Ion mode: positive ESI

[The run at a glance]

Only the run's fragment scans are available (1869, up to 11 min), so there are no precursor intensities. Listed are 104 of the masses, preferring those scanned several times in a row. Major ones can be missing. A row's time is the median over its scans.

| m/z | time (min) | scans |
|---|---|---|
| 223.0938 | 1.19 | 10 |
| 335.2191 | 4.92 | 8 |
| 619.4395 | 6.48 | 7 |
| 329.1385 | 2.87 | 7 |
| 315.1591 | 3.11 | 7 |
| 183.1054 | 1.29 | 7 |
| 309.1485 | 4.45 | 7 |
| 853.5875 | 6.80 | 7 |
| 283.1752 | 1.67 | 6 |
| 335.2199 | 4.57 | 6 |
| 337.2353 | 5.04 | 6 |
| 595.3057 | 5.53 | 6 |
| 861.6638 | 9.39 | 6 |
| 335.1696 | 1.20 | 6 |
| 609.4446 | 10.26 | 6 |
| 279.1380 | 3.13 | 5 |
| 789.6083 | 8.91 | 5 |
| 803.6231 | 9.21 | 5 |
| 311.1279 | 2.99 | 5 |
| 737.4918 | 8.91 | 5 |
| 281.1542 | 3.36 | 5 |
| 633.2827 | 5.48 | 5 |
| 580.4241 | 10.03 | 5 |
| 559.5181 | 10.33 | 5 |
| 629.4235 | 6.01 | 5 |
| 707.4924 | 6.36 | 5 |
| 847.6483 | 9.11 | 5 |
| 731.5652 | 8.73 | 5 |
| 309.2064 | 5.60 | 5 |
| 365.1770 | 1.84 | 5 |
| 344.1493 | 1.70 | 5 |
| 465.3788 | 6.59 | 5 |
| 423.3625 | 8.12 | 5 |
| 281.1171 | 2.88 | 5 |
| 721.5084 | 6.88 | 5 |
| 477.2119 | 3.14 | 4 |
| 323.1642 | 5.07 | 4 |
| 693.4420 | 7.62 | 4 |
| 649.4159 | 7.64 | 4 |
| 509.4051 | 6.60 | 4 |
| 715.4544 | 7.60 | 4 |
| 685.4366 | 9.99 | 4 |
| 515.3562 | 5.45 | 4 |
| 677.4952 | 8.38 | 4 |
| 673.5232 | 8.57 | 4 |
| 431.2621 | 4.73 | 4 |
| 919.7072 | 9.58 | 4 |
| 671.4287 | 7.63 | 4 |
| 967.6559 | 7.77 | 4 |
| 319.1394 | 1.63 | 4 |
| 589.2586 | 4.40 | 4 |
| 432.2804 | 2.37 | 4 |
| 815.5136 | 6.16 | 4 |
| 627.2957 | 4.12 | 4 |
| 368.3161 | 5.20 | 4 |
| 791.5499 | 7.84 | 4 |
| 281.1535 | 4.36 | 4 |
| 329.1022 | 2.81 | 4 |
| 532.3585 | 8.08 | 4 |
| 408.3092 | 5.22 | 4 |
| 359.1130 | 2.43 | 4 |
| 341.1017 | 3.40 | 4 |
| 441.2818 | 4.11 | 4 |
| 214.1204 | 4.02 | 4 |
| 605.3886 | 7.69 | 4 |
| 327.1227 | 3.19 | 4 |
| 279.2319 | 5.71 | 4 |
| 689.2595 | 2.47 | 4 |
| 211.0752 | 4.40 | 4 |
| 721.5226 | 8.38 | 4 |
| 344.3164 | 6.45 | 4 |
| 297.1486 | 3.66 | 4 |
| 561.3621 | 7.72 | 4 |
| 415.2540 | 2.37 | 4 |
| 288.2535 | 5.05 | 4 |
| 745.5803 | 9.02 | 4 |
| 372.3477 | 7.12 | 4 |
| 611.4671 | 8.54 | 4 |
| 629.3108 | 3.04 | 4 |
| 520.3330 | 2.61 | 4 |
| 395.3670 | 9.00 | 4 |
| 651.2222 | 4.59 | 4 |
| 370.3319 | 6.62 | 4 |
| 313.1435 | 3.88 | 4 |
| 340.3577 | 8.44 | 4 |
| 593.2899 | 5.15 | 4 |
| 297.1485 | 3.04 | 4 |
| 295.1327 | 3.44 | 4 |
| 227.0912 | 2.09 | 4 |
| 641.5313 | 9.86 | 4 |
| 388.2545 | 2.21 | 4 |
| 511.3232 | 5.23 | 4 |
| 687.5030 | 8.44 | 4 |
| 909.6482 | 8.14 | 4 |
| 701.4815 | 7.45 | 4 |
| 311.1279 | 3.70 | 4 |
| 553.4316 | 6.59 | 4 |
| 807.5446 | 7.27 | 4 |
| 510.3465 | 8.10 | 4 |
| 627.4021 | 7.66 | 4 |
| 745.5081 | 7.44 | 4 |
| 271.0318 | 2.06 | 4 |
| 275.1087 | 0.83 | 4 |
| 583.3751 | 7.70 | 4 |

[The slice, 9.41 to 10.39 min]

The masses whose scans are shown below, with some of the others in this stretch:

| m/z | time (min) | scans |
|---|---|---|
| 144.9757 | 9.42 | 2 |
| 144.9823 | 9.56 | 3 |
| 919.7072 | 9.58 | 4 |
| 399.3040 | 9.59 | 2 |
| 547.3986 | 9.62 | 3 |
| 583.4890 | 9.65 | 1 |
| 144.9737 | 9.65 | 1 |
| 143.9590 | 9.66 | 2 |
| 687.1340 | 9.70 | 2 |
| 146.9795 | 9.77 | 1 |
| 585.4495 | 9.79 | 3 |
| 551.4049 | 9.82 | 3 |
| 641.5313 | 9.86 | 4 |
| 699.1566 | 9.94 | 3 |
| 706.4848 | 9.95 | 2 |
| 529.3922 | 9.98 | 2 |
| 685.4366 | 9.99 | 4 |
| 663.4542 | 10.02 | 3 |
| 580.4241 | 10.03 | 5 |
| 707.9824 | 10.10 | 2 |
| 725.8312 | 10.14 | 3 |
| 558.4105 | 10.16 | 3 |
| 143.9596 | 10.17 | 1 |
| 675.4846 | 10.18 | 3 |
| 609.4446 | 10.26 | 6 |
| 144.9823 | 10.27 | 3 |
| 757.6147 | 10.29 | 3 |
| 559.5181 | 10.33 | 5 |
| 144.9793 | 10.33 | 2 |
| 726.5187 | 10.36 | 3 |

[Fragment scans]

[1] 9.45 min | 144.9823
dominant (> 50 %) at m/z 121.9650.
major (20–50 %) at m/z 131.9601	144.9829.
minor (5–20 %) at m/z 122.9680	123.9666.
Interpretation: Reads as inorganic or metal-containing ion. Confidence 0.80.

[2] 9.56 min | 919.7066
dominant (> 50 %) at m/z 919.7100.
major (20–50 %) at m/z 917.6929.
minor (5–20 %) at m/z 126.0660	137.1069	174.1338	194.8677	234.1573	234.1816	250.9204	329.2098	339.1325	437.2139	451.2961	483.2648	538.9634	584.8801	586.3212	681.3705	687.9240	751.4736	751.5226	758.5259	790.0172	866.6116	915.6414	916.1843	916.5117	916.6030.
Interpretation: Low-mass fragments fit 174.1338 C6H16N5O+, 137.1069 C8H13N2+, 126.0660 C5H8N3O+.

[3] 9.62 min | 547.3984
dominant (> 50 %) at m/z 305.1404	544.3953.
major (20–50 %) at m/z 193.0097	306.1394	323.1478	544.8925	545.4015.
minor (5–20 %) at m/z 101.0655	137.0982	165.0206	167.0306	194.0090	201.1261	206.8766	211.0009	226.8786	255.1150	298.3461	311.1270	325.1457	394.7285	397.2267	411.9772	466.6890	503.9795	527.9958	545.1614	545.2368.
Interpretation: Ion C33H55O6+, likely [M+H]+ of C33H54O6; structure open. Some main peaks are unassigned, so the spectrum may be mixed.

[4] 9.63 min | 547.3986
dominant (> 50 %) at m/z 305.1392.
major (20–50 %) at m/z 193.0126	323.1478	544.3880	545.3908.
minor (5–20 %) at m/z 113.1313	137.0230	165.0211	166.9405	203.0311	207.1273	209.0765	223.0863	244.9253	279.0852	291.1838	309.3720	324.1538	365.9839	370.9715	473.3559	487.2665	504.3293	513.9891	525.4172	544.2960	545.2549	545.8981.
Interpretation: Ion C33H55O6+, likely [M+H]+ of C33H54O6; structure open. Confidence 0.82.
Ranked candidates for C33H54O6 [M+H]+:
- trioctyl benzene-1,2,4-tricarboxylate, CCCCCCCCOC(=O)c1ccc(C(=O)OCCCCCCCC)c(C(=O)OCCCCCCCC)c1 (0.37)
- Tris(2-ethylhexyl)trimellitate, CCCCC(CC)COC(=O)c1ccc(C(=O)OCC(CC)CCCC)c(C(=O)OCC(CC)CCCC)c1 (0.22)
- tris(6-methylheptyl) benzene-1,2,4-tricarboxylate, CC(C)CCCCCOC(=O)c1ccc(C(=O)OCCCCCC(C)C)c(C(=O)OCCCCCC(C)C)c1 (0.06)
- other (0.35)
Peak formulas, by exact mass:
- 113.1313: C8H17+
- 137.0230: C7H5O3+
- 193.0126: C9H5O5+
- 279.0852: C14H15O6+
- 305.1392: C17H21O5+
- 323.1478: C17H23O6+

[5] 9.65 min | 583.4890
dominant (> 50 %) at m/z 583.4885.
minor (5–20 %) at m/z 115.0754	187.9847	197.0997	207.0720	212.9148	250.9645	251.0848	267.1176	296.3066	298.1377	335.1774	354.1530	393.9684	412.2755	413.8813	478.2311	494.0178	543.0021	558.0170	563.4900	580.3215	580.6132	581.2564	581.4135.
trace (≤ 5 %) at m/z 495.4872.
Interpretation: Ion formula C33H68NaO6+; adduct and structure open. Another ion of the same compound would help confirm this.

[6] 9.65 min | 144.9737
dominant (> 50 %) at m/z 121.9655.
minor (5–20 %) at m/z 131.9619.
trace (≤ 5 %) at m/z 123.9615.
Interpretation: Reads as inorganic or metal-containing ion. Confidence 0.80.

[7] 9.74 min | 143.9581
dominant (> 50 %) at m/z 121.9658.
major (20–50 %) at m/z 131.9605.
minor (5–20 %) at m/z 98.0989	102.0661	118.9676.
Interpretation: Reads as inorganic or metal-containing ion. Confidence 0.65.

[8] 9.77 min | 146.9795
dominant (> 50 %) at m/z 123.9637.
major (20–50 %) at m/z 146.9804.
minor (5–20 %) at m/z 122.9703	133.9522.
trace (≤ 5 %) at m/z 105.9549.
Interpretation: Reads as inorganic or metal-containing ion. Confidence 0.80.

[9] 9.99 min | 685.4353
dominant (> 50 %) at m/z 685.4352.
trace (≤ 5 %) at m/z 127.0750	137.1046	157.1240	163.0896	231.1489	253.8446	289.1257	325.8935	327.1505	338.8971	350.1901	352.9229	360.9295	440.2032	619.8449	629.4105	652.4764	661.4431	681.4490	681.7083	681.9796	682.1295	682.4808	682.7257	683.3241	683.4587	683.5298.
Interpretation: Ion formula C42H63NaO4P+; adduct and structure open. Another ion of the same compound would help confirm this.

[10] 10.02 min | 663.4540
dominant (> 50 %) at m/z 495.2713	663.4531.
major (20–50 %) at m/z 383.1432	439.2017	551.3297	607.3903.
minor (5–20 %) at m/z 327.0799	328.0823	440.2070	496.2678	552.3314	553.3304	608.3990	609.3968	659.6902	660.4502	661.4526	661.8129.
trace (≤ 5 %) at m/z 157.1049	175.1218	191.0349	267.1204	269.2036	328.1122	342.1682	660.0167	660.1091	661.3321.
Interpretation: Ion formula C42H64O4P+; adduct and structure open. A better scan would help confirm this.

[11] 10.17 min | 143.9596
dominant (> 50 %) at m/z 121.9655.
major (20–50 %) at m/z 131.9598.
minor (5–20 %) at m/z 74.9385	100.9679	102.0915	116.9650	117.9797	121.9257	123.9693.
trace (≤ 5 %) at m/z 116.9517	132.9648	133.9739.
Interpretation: Reads as inorganic or metal-containing ion. Confidence 0.80.

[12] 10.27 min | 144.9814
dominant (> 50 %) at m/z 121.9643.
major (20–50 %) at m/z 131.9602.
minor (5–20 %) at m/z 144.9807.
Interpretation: Reads as inorganic or metal-containing ion. Confidence 0.80.

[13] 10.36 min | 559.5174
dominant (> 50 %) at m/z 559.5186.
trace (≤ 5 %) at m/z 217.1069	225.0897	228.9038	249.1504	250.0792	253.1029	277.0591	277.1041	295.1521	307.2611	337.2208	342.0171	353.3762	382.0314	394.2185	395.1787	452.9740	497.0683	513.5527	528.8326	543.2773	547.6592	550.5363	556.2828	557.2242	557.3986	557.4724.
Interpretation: Best ion formula, uncertain: C34H68N2NaO2+. Another ion of the same compound would help confirm this.

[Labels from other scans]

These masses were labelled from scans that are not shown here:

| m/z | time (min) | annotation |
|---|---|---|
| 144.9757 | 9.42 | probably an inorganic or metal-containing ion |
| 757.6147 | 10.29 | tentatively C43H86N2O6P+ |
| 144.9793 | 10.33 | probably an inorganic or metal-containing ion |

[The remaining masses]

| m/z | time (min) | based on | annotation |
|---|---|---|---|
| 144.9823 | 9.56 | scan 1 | probably an inorganic or metal-containing ion |
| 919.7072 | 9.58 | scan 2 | unknown |
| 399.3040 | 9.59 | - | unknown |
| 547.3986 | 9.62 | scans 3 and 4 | probably C33H54O6 [M+H]+ (the spectrum may be mixed) |
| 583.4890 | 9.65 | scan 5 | probably C33H68NaO6+ |
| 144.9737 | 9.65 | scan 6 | probably an inorganic or metal-containing ion |
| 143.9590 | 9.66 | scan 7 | probably an inorganic or metal-containing ion |
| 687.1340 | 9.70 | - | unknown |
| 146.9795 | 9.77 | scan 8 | probably an inorganic or metal-containing ion |
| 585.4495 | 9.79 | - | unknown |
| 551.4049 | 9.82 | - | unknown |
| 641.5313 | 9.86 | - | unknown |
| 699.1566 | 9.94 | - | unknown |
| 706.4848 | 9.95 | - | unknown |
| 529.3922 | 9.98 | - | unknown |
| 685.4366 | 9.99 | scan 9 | probably C42H63NaO4P+ |
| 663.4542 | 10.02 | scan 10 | probably C42H64O4P+ |
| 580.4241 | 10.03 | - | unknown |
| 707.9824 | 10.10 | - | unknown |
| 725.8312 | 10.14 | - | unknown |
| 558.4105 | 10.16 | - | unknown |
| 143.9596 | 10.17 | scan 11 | probably an inorganic or metal-containing ion |
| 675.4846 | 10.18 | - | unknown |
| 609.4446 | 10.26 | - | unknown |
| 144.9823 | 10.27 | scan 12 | probably an inorganic or metal-containing ion |
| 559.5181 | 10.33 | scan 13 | tentatively C34H68N2NaO2+ |
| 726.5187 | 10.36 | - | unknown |